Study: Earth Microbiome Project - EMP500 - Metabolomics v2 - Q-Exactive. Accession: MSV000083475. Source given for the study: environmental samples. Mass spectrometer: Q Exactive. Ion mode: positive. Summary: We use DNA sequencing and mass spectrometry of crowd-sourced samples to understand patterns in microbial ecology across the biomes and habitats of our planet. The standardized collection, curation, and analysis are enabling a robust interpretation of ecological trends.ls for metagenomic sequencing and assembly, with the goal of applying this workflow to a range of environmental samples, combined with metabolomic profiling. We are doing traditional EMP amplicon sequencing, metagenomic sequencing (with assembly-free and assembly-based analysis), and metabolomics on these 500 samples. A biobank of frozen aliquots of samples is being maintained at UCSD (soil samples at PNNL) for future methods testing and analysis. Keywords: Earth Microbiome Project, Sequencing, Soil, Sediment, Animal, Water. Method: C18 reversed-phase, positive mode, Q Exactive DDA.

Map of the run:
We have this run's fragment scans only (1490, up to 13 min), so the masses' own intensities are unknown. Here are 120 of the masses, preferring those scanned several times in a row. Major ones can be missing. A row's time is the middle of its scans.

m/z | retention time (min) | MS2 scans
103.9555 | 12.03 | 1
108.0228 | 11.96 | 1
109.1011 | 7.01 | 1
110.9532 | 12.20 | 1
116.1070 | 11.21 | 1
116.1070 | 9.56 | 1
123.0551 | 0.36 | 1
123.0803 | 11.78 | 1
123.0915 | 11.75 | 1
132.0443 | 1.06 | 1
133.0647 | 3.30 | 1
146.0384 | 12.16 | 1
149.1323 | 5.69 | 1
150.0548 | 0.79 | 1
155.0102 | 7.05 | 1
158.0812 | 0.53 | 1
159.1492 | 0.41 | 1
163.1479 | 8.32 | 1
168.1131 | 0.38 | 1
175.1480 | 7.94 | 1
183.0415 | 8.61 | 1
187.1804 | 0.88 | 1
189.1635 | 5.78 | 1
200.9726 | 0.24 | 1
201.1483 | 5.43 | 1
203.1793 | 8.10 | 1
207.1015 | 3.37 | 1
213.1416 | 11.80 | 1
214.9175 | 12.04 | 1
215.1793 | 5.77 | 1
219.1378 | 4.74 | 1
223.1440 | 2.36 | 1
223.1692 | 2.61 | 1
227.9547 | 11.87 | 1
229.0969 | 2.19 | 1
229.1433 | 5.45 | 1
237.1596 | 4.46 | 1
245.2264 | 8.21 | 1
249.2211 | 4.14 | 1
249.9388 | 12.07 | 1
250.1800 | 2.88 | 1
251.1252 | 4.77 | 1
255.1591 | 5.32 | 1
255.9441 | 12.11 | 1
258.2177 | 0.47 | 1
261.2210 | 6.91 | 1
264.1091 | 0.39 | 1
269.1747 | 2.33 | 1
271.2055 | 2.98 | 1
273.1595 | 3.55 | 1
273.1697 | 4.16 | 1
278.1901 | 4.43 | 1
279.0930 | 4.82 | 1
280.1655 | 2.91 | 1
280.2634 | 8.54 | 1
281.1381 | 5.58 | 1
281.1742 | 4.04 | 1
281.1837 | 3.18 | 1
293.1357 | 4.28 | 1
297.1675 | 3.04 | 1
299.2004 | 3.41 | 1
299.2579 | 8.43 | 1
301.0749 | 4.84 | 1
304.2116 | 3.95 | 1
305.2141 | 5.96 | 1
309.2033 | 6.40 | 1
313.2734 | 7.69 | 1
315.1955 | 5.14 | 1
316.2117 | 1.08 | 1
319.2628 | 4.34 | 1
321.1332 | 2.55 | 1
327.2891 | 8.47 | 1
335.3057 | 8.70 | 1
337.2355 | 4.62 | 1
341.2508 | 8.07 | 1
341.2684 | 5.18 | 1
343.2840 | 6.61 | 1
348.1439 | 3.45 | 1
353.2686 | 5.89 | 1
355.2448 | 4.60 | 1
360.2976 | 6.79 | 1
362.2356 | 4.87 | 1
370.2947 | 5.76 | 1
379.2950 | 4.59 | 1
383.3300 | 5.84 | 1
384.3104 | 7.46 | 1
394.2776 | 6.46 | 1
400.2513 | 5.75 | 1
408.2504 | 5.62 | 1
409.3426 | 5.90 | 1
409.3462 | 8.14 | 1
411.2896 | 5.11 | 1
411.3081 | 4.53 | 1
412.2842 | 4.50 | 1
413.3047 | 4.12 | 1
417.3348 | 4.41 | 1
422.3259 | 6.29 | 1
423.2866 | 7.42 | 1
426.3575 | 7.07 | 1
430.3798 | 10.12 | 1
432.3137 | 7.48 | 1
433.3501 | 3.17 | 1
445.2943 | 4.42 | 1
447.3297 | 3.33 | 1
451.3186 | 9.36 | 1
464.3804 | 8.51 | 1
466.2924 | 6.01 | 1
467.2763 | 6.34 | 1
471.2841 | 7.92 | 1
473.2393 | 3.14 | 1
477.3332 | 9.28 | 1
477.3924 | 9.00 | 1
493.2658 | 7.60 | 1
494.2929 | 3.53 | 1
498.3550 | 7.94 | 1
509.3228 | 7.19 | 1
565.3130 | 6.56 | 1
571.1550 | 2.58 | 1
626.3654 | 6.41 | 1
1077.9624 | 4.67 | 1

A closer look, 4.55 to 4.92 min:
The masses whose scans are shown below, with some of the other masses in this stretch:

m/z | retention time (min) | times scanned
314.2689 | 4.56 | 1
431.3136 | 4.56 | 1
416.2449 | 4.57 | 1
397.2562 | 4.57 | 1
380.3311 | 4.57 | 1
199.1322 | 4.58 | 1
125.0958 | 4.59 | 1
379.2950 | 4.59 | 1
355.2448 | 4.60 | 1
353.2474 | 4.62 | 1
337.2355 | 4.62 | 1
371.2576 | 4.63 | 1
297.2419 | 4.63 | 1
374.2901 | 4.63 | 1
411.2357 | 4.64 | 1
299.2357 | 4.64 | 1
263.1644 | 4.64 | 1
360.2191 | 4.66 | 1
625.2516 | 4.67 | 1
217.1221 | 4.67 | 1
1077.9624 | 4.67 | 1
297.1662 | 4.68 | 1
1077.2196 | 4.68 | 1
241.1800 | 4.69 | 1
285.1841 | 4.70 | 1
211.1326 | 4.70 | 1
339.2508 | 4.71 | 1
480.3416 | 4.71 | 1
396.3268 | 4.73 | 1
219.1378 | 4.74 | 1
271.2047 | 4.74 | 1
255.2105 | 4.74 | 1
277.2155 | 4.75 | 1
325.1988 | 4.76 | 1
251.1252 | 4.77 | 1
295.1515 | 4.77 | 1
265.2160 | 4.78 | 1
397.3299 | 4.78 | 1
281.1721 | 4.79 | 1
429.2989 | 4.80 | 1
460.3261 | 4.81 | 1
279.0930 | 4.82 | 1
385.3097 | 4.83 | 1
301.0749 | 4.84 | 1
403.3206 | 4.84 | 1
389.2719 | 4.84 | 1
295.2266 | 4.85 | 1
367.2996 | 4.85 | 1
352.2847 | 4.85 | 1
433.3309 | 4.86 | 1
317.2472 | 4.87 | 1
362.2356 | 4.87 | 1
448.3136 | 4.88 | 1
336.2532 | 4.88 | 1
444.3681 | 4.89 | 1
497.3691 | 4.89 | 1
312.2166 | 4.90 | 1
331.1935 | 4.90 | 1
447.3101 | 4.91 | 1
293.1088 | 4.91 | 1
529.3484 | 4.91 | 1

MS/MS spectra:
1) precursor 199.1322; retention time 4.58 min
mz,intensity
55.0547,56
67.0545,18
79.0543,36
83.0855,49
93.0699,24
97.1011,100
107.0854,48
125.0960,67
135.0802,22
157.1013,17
The ion is C11H19O3+.
Annotated peaks: 135.0802: C9H11O+; 125.0960: C8H13O+ (loss of C3H6O2); 107.0854: C8H11+ (loss of C3H8O3); 97.1011: C7H13+; 93.0699: C7H9+; 83.0855: C6H11+; 79.0543: C6H7+; 67.0545: C5H7+; 55.0547: C4H7+
Candidates for C11H20O4 [M+H-H2O]+, with the chance of each: azelaic acid monoethyl ester, CCOC(=O)CCCCCCCC(=O)O (15%); something else (85%)

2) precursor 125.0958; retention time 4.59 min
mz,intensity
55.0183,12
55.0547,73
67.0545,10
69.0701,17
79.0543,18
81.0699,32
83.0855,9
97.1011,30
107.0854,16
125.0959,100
The ion is C8H13O+. Possibly formed in the source.
Annotated peaks: 125.0959: C8H13O+ precursor; 107.0854: C8H11+ (loss of H2O); 97.1011: C7H13+ (loss of CO); 83.0855: C6H11+ (loss of C2H2O); 81.0699: C6H9+ (loss of C2H4O); 79.0543: C6H7+ (loss of C2H6O); 69.0701: C5H9+ (loss of C3H4O); 67.0545: C5H7+ (loss of C3H6O); 55.0547: C4H7+ (loss of C4H6O); 55.0183: C3H3O+ (loss of C5H10)

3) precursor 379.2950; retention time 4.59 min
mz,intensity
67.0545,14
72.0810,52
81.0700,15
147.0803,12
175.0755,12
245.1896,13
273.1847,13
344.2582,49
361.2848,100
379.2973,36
The ion is C22H39N2O3+.
Annotated peaks: 379.2973: C22H39N2O3+ precursor; 361.2848: C22H37N2O2+ (loss of H2O); 344.2582: C22H34NO2+ (loss of H2O + NH3); 245.1896: C17H25O+; 175.0755: C11H11O2+; 147.0803: C10H11O+; 81.0700: C6H9+; 72.0810: C4H10N+; 67.0545: C5H7+

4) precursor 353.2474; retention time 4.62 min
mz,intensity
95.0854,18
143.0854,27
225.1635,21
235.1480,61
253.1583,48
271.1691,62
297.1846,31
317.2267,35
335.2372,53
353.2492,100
The ion is C24H33O2+. Class: Steroids and steroid derivatives.
Annotated peaks: 353.2492: C24H33O2+ precursor; 335.2372: C24H31O+ (loss of H2O); 317.2267: C24H29+ (loss of 2 H2O); 297.1846: C20H25O2+ (loss of C4H8); 271.1691: C18H23O2+ (loss of C6H10); 253.1583: C18H21O+; 235.1480: C18H19+; 225.1635: C17H21+; 143.0854: C11H11+; 95.0854: C7H11+

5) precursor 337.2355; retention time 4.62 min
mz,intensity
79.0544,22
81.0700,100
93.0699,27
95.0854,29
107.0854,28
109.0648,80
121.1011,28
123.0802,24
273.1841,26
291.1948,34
The ion is C20H33O4+.
Annotated peaks: 291.1948: C18H27O3+ (loss of C2H6O); 273.1841: C18H25O2+; 123.0802: C8H11O+; 109.0648: C7H9O+; 107.0854: C8H11+; 95.0854: C7H11+; 93.0699: C7H9+; 81.0700: C6H9+; 79.0544: C6H7+

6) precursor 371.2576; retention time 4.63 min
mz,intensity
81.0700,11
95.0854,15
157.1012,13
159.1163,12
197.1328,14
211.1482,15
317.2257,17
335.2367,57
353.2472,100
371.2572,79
The ion is C24H35O3+.
Annotated peaks: 371.2572: C24H35O3+ precursor; 353.2472: C24H33O2+ (loss of H2O); 335.2367: C24H31O+ (loss of 2 H2O); 317.2257: C24H29+ (loss of 3 H2O); 211.1482: C16H19+; 197.1328: C15H17+; 159.1163: C12H15+; 157.1012: C12H13+; 95.0854: C7H11+; 81.0700: C6H9+

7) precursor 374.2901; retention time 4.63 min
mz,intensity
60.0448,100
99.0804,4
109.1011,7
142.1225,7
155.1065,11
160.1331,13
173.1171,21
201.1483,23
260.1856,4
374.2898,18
The ion is C20H40NO5+.
Annotated peaks: 374.2898: C20H40NO5+ precursor; 260.1856: C13H26NO4+; 201.1483: C11H21O3+; 173.1171: C9H17O3+; 160.1331: C8H18NO2+; 155.1065: C9H15O2+; 142.1225: C8H16NO+; 109.1011: C8H13+; 60.0448: C2H6NO+

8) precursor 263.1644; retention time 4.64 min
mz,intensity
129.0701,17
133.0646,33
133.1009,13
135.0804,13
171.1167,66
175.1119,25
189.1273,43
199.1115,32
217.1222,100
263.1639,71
The ion is C16H23O3+.
Annotated peaks: 263.1639: C16H23O3+ precursor; 217.1222: C14H17O2+ (loss of C2H6O); 199.1115: C14H15O+; 189.1273: C13H17O+ (loss of C3H6O2); 175.1119: C12H15O+ (loss of C4H8O2); 171.1167: C13H15+ (loss of C3H8O3); 135.0804: C9H11O+; 133.1009: C10H13+; 133.0646: C9H9O+; 129.0701: C10H9+

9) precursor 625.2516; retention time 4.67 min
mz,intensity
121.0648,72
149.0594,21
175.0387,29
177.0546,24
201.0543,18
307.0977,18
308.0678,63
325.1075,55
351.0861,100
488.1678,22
Likely Grossamide or its isomer, COc1cc(C2Oc3c(OC)cc(C=CC(=O)NCCc4ccc(O)cc4)cc3C2C(=O)NCCc2ccc(O)cc2)ccc1O or a close isomer (C36H36N2O8, [M+H]+).
Annotated peaks: 351.0861: C20H15O6+; 325.1075: C19H17O5+; 308.0678: C18H12O5+•; 201.0543: C12H9O3+; 177.0546: C10H9O3+; 175.0387: C10H7O3+; 149.0594: C9H9O2+; 121.0648: C8H9O+
Candidates for C36H36N2O8 [M+H]+, with the chance of each: Grossamide or its isomer, COc1cc(C2Oc3c(OC)cc(C=CC(=O)NCCc4ccc(O)cc4)cc3C2C(=O)NCCc2ccc(O)cc2)ccc1O (35%); COc1cc(C=C(C(=O)NCCc2ccc(O)cc2)C(=Cc2ccc(O)c(OC)c2)C(=O)NCCc2ccc(O)cc2)ccc1O (5%); COc1cc(O)cc(C2Oc3c(OC)cc(C=CC(=O)NCCc4ccc(O)cc4)cc3C2C(=O)NCCc2ccc(O)cc2)c1 (3%); something else (57%)

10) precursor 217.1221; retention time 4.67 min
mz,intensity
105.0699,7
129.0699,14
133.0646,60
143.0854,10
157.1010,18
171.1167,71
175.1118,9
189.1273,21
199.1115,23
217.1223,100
The ion is C14H17O2+.
Annotated peaks: 217.1223: C14H17O2+ precursor; 199.1115: C14H15O+ (loss of H2O); 189.1273: C13H17O+ (loss of CO); 175.1118: C12H15O+ (loss of C2H2O); 171.1167: C13H15+ (loss of CH2O2); 157.1010: C12H13+ (loss of C2H4O2); 143.0854: C11H11+ (loss of C3H6O2); 133.0646: C9H9O+ (loss of C5H8O); 129.0699: C10H9+ (loss of C4H8O2); 105.0699: C8H9+

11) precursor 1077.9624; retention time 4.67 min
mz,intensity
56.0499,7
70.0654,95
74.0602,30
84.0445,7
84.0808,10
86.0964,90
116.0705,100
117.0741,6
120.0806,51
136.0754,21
Fragments with one fitting formula: 136.0754 C8H10NO+, 120.0806 C8H10N+, 116.0705 C5H10NO2+, 86.0964 C5H12N+, 84.0808 C5H10N+, 84.0445 C4H6NO+, 74.0602 C3H8NO+, 70.0654 C4H8N+, 56.0499 C3H6N+. Commonly read as 136.0754 (tyrosine immonium), 120.0806 (phenylalanine immonium), 86.0964 (leucine or isoleucine immonium), though other structures fit.

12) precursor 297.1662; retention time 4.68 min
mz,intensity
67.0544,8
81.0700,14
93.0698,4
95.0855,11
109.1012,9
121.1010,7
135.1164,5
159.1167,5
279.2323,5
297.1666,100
Ion formula probably C14H26NaO5+. Another ion of the same compound would help confirm this.
Annotated peaks: 297.1666: C14H26NaO5+ precursor; 159.1167: C12H15+; 135.1164: C10H15+; 109.1012: C8H13+; 95.0855: C7H11+; 93.0698: C7H9+; 81.0700: C6H9+; 67.0544: C5H7+

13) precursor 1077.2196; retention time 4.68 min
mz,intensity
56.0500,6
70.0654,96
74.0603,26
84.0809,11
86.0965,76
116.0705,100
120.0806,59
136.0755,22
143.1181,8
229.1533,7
Fragments with one fitting formula: 143.1181 C7H15N2O+, 136.0755 C8H10NO+, 120.0806 C8H10N+, 116.0705 C5H10NO2+, 86.0965 C5H12N+, 84.0809 C5H10N+, 74.0603 C3H8NO+, 70.0654 C4H8N+. Commonly read as 136.0755 (tyrosine immonium), 120.0806 (phenylalanine immonium), 86.0965 (leucine or isoleucine immonium), though other structures fit.

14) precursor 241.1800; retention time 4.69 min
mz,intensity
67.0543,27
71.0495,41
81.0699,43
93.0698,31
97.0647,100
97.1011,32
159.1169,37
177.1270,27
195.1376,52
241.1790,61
A weak lead: FA 12:2;O ethyl ester, C14H24O3, [M+H]+.
Annotated peaks: 241.1790: C14H25O3+ precursor; 195.1376: C12H19O2+ (loss of C2H6O); 177.1270: C12H17O+; 159.1169: C12H15+; 97.1011: C7H13+; 97.0647: C6H9O+; 93.0698: C7H9+; 81.0699: C6H9+; 71.0495: C4H7O+; 67.0543: C5H7+

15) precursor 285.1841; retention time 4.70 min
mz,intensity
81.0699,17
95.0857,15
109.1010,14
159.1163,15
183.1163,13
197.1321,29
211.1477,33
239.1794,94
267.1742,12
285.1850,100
The ion is C19H25O2+.
Annotated peaks: 285.1850: C19H25O2+ precursor; 267.1742: C19H23O+ (loss of H2O); 239.1794: C18H23+ (loss of CH2O2); 211.1477: C16H19+ (loss of C3H6O2); 197.1321: C15H17+ (loss of C4H8O2); 183.1163: C14H15+; 159.1163: C12H15+; 109.1010: C8H13+; 95.0857: C7H11+; 81.0699: C6H9+

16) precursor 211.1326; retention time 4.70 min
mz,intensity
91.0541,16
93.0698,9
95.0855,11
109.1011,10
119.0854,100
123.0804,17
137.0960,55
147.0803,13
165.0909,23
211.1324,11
The ion is C12H19O3+.
Annotated peaks: 211.1324: C12H19O3+ precursor; 165.0909: C10H13O2+ (loss of C2H6O); 147.0803: C10H11O+; 137.0960: C9H13O+ (loss of C3H6O2); 123.0804: C8H11O+ (loss of C4H8O2); 119.0854: C9H11+ (loss of C3H8O3); 109.1011: C8H13+; 95.0855: C7H11+; 93.0698: C7H9+; 91.0541: C7H7+

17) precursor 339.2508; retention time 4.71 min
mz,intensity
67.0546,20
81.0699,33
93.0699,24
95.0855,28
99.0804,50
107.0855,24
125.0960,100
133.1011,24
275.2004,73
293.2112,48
Fragments with one fitting formula: 133.1011 C10H13+, 125.0960 C8H13O+, 107.0855 C8H11+, 99.0804 C6H11O+, 95.0855 C7H11+, 93.0699 C7H9+, 81.0699 C6H9+, 67.0546 C5H7+.

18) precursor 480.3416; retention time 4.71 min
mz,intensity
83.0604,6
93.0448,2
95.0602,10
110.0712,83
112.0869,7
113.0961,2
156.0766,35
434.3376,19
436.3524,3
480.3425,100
Likely formula C26H45N3O5 ([M+H]+, ion C26H46N3O5+). Class: Carboxylic acids and derivatives.
Annotated peaks: 480.3425: C26H46N3O5+ precursor; 434.3376: C25H44N3O3+ (loss of CH2O2); 156.0766: C6H10N3O2+; 112.0869: C5H10N3+; 110.0712: C5H8N3+; 95.0602: C5H7N2+; 83.0604: C4H7N2+
Candidates for C26H45N3O5 [M+H]+, with the chance of each: O=C(O)CCCCCCCCCCCCCCCCCCC(=O)NC(Cc1cnc[nH]1)C(=O)O (in silico) (23%); something else (77%)

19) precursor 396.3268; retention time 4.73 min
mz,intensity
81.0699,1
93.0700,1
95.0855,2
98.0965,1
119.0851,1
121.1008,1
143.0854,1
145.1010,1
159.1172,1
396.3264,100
Ion formula probably C27H42NO+. Another ion of the same compound would help confirm this.
Annotated peaks: 396.3264: C27H42NO+ precursor; 159.1172: C12H15+; 145.1010: C11H13+; 143.0854: C11H11+; 119.0851: C9H11+; 98.0965: C6H12N+; 95.0855: C7H11+; 93.0700: C7H9+; 81.0699: C6H9+

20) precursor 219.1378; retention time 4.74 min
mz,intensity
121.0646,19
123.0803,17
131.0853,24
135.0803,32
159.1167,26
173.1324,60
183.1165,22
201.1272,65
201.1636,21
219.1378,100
The ion is C14H19O2+.
Annotated peaks: 219.1378: C14H19O2+ precursor; 201.1272: C14H17O+ (loss of H2O); 183.1165: C14H15+ (loss of 2 H2O); 173.1324: C13H17+ (loss of CH2O2); 159.1167: C12H15+ (loss of C2H4O2); 135.0803: C9H11O+ (loss of C5H8O); 131.0853: C10H11+ (loss of C4H8O2); 123.0803: C8H11O+ (loss of C6H8O); 121.0646: C8H9O+ (loss of C6H10O)

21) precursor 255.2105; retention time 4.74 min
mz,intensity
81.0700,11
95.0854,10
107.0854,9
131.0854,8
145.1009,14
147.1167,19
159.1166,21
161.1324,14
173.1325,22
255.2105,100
The ion is C19H27+. Class: Steroids and steroid derivatives.
Annotated peaks: 255.2105: C19H27+ precursor; 173.1325: C13H17+ (loss of C6H10); 161.1324: C12H17+ (loss of C7H10); 159.1166: C12H15+ (loss of C7H12); 147.1167: C11H15+; 145.1009: C11H13+; 131.0854: C10H11+; 107.0854: C8H11+; 95.0854: C7H11+; 81.0700: C6H9+

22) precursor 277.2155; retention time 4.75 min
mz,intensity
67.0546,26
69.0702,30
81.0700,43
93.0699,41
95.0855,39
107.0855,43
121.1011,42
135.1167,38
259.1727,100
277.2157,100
The ion is C18H29O2+.
Annotated peaks: 277.2157: C18H29O2+ precursor; 135.1167: C10H15+; 107.0855: C8H11+; 95.0855: C7H11+; 93.0699: C7H9+; 81.0700: C6H9+; 69.0702: C5H9+; 67.0546: C5H7+

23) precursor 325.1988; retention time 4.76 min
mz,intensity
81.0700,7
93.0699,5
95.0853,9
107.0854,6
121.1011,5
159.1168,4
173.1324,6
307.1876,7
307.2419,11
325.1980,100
Losses from the precursor: H2O to 307.1876. Fragments with one fitting formula: 173.1324 C13H17+, 159.1168 C12H15+, 107.0854 C8H11+, 95.0853 C7H11+, 93.0699 C7H9+, 81.0700 C6H9+.

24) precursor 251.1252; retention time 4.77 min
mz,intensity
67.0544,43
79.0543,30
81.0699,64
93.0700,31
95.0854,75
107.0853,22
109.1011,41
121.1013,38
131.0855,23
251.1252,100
Likely formula C12H20O4 ([M+Na]+, ion C12H20NaO4+). This scan alone may not settle the call.
Annotated peaks: 251.1252: C12H20NaO4+ precursor; 131.0855: C10H11+; 109.1011: C8H13+; 107.0853: C8H11+; 95.0854: C7H11+; 93.0700: C7H9+; 81.0699: C6H9+; 79.0543: C6H7+; 67.0544: C5H7+

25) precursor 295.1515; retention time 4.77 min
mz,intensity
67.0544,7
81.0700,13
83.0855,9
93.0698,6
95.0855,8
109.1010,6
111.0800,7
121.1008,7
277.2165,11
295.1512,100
Fragments with one fitting formula: 111.0800 C7H11O+, 109.1010 C8H13+, 95.0855 C7H11+, 93.0698 C7H9+, 83.0855 C6H11+, 81.0700 C6H9+, 67.0544 C5H7+.

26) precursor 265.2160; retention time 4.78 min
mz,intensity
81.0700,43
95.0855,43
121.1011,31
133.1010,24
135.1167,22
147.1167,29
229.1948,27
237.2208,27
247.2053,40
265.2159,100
The ion is C17H29O2+.
Annotated peaks: 265.2159: C17H29O2+ precursor; 247.2053: C17H27O+ (loss of H2O); 237.2208: C16H29O+ (loss of CO); 229.1948: C17H25+ (loss of 2 H2O); 147.1167: C11H15+; 135.1167: C10H15+; 133.1010: C10H13+; 95.0855: C7H11+; 81.0700: C6H9+

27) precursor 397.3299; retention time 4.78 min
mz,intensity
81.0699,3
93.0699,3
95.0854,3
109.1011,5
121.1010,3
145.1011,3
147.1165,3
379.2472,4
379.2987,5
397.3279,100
Fragments with one fitting formula: 147.1165 C11H15+, 145.1011 C11H13+, 109.1011 C8H13+, 95.0854 C7H11+, 93.0699 C7H9+, 81.0699 C6H9+.

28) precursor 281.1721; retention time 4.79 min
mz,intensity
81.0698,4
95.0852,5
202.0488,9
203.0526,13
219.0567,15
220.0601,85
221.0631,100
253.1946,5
The ion is C14H26NaO4+. This scan alone may not settle the call.

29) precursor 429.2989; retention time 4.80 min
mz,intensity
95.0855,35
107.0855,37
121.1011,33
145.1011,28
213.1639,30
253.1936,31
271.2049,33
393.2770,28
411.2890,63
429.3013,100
Ion formula probably C27H41O4+. Class: Steroids and steroid derivatives.
Annotated peaks: 429.3013: C27H41O4+ precursor; 411.2890: C27H39O3+ (loss of H2O); 271.2049: C19H27O+; 213.1639: C16H21+; 145.1011: C11H13+; 107.0855: C8H11+; 95.0855: C7H11+

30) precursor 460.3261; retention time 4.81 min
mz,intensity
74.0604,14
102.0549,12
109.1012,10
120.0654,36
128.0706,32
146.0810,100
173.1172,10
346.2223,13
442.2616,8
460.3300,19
Ion formula probably C24H46NO7+. Another ion of the same compound would help confirm this.
Annotated peaks: 460.3300: C24H46NO7+ precursor; 346.2223: C17H32NO6+; 173.1172: C9H17O3+; 146.0810: C6H12NO3+; 128.0706: C6H10NO2+; 120.0654: C4H10NO3+; 109.1012: C8H13+; 102.0549: C4H8NO2+; 74.0604: C3H8NO+

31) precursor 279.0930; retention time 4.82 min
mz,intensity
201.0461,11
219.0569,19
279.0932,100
The ion is C18H16OP+.

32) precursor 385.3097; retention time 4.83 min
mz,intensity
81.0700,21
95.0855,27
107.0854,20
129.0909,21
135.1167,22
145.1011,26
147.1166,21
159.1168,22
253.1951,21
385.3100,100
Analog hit: 24-oxocholesterol (LMST01010133) | CC(C)C(=O)CCC(C)C1CCC2C3CC=C4CC(O)CCC4(C)C3CCC12C | [M+H-H2O]+ | delta +1.9793 | +O -CH2. That gives C26H41O2+. The formula is firmer than the structure.
Annotated peaks: 385.3100: C26H41O2+ precursor; 253.1951: C19H25+; 159.1168: C12H15+; 147.1166: C11H15+; 145.1011: C11H13+; 135.1167: C10H15+; 129.0909: C7H13O2+; 107.0854: C8H11+; 95.0855: C7H11+; 81.0700: C6H9+

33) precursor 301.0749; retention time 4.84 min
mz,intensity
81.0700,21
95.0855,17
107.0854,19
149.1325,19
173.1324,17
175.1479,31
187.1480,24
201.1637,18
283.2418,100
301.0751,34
Ion formula probably C18H15NaOP+. Another ion of the same compound would help confirm this.

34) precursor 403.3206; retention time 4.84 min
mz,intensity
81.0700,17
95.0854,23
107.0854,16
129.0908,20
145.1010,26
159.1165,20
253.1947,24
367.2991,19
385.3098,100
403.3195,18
The ion is C26H43O3+.
Annotated peaks: 403.3195: C26H43O3+ precursor; 385.3098: C26H41O2+ (loss of H2O); 367.2991: C26H39O+ (loss of 2 H2O); 159.1165: C12H15+; 145.1010: C11H13+; 129.0908: C7H13O2+; 107.0854: C8H11+; 95.0854: C7H11+; 81.0700: C6H9+

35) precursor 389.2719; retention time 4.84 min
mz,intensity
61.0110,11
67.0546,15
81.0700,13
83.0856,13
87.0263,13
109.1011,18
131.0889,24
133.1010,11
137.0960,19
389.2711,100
Candidate ion formulas, none certain: C21H41O4S+ 0.68. The first would be C21H40O4S as [M+H]+. If C21H41O4S+: peaks explained: 137.0960 C9H13O+, 133.1010 C10H13+, 131.0889 C7H15S+, 109.1011 C8H13+, 87.0263 C4H7S+, 83.0856 C6H11+, 81.0700 C6H9+, 67.0546 C5H7+, 61.0110 C2H5S+.

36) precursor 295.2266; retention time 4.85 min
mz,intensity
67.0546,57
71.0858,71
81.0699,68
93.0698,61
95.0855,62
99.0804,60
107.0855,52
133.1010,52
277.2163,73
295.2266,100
The ion is C18H31O3+.
Annotated peaks: 295.2266: C18H31O3+ precursor; 277.2163: C18H29O2+ (loss of H2O); 133.1010: C10H13+; 107.0855: C8H11+; 99.0804: C6H11O+; 95.0855: C7H11+; 93.0698: C7H9+; 81.0699: C6H9+; 71.0858: C5H11+; 67.0546: C5H7+

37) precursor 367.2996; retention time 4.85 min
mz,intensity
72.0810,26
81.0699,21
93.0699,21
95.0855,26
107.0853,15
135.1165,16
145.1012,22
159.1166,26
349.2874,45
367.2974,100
Ion formula probably C26H39O+. Possibly formed in the source.
Annotated peaks: 367.2974: C26H39O+ precursor; 159.1166: C12H15+; 145.1012: C11H13+; 135.1165: C10H15+; 107.0853: C8H11+; 95.0855: C7H11+; 93.0699: C7H9+; 81.0699: C6H9+

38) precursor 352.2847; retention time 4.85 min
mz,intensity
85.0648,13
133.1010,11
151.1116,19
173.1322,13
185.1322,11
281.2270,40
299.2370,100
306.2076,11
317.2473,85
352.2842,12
Likely formula C21H34O3 ([M+NH4]+, ion C21H38NO3+).
Annotated peaks: 352.2842: C21H38NO3+ precursor; 317.2473: C21H33O2+ (loss of H2O + NH3); 299.2370: C21H31O+ (loss of 2 H2O + NH3); 281.2270: C21H29+; 185.1322: C14H17+; 173.1322: C13H17+; 151.1116: C10H15O+; 133.1010: C10H13+; 85.0648: C5H9O+
Candidates for C21H34O3 [M+NH4]+, with the chance of each: 5alpha-pregnan-3alpha,11beta-diol-20-one, CC(=O)C1CCC2C3CCC4CC(O)CCC4(C)C3C(O)CC12C (14%); CC(=O)C1CCC2C3CC(O)C4CC(O)CCC4(C)C3CCC12C (10%); 3alpha,12alpha-Dihydroxy-5beta-pregnan-20-one, CC(=O)C1CCC2C3CCC4CC(O)CCC4(C)C3CC(O)C12C (4%); CC(=O)C1(O)CCC2C3CCC4CC(O)CCC4(C)C3CCC21C (4%); something else (68%)

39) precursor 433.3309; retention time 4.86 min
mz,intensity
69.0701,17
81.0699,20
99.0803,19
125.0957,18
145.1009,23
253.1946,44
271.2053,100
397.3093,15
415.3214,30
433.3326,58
The ion is C27H45O4+.
Annotated peaks: 433.3326: C27H45O4+ precursor; 415.3214: C27H43O3+ (loss of H2O); 397.3093: C27H41O2+ (loss of 2 H2O); 271.2053: C19H27O+; 145.1009: C11H13+; 125.0957: C8H13O+; 99.0803: C6H11O+; 81.0699: C6H9+; 69.0701: C5H9+

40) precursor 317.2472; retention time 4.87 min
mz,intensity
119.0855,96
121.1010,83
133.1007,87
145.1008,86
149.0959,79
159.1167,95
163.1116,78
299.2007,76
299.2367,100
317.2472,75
Comes out with scan 38, and the two masses fit one molecule, C21H34O3, as [M+NH4]+ there and [M+H-H2O]+ here. That would make the ion C21H33O2+.
Annotated peaks: 317.2472: C21H33O2+ precursor; 299.2367: C21H31O+ (loss of H2O); 163.1116: C11H15O+; 159.1167: C12H15+; 149.0959: C10H13O+; 145.1008: C11H13+; 133.1007: C10H13+; 119.0855: C9H11+

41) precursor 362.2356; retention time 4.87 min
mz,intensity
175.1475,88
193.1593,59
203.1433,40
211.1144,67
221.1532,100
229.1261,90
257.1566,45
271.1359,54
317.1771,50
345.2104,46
Losses from the precursor: C2H7N to 317.1771. Candidate ion formulas, none certain: C18H36NO4S+ 0.51. The first would be C18H35NO4S as [M+H]+. If C18H36NO4S+: peaks explained: 317.1771 C16H29O4S+, 257.1566 C14H25O2S+, 229.1261 C12H21O2S+, 193.1593 C13H21O+, 175.1475 C13H19+.

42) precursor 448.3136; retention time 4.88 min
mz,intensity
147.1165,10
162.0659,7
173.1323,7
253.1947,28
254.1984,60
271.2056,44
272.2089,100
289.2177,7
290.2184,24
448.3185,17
The ion is C27H43O5+. What was isolated is the M+1 isotope of that ion.

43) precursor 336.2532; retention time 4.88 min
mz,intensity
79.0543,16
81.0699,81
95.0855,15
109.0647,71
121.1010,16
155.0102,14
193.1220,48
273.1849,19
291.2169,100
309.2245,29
Ion formula probably C20H34NO3+.
Annotated peaks: 273.1849: C18H25O2+; 193.1220: C12H17O2+; 109.0647: C7H9O+; 95.0855: C7H11+; 81.0699: C6H9+; 79.0543: C6H7+

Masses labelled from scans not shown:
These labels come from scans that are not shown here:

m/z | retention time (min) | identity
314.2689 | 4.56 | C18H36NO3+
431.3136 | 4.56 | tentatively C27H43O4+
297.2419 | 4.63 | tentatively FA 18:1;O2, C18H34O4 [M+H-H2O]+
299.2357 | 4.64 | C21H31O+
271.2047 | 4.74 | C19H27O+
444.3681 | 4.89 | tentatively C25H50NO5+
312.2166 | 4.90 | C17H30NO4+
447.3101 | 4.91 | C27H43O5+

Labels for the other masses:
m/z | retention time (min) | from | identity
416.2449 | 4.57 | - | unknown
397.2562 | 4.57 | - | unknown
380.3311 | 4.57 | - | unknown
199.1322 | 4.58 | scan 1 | C11H19O3+
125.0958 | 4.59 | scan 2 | C8H13O+
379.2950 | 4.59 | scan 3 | C22H39N2O3+
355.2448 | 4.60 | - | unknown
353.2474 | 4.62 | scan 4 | C24H33O2+
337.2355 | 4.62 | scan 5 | C20H33O4+
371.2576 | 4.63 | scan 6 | C24H35O3+
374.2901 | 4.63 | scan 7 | C20H40NO5+
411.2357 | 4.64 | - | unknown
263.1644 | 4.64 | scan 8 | C16H23O3+
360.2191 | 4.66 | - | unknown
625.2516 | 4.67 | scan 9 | likely Grossamide or its isomer, C36H36N2O8 [M+H]+
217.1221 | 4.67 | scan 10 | C14H17O2+
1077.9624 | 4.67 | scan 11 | unknown
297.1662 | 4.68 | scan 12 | tentatively C14H26NaO5+
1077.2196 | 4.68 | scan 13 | unknown
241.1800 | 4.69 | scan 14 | tentatively FA 12:2;O ethyl ester, C14H24O3 [M+H]+
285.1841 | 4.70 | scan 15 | C19H25O2+
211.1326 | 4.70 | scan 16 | C12H19O3+
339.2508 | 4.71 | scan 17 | unknown
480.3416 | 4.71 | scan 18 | probably C26H45N3O5 [M+H]+
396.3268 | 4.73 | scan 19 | tentatively C27H42NO+
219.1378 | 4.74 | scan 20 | C14H19O2+
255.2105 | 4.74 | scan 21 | C19H27+
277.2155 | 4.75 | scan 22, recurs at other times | C18H29O2+ (perhaps background, or a peak's tail)
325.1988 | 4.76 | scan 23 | unknown
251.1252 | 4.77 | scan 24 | probably C12H20O4 [M+Na]+
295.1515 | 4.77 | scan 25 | unknown
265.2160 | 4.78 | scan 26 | C17H29O2+
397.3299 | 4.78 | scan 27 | unknown
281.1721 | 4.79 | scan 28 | probably C14H26NaO4+
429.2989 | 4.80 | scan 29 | tentatively C27H41O4+
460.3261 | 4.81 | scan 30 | tentatively C24H46NO7+
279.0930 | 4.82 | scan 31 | probably C18H16OP+
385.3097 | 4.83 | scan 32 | C26H41O2+
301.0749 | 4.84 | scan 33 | tentatively C18H15NaOP+
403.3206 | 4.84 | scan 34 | C26H43O3+
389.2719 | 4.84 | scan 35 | unknown
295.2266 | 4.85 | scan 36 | C18H31O3+
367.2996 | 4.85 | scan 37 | tentatively C26H39O+
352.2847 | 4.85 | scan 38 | probably C21H34O3 [M+NH4]+
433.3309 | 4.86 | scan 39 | C27H45O4+
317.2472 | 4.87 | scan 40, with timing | probably [M+H-H2O]+ of the molecule that gives 352.2847 (C21H34O3)
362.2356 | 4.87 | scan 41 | unknown
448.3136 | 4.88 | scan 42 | perhaps an isotope peak of C27H43O5+
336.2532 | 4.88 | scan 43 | tentatively C20H34NO3+
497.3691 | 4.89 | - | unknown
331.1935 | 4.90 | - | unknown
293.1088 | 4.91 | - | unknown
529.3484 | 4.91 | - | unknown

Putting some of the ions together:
- At 4.85 min, 2 masses probably come from one molecule, C21H34O3: 352.2847 [M+NH4]+ and 317.2472 [M+H-H2O]+.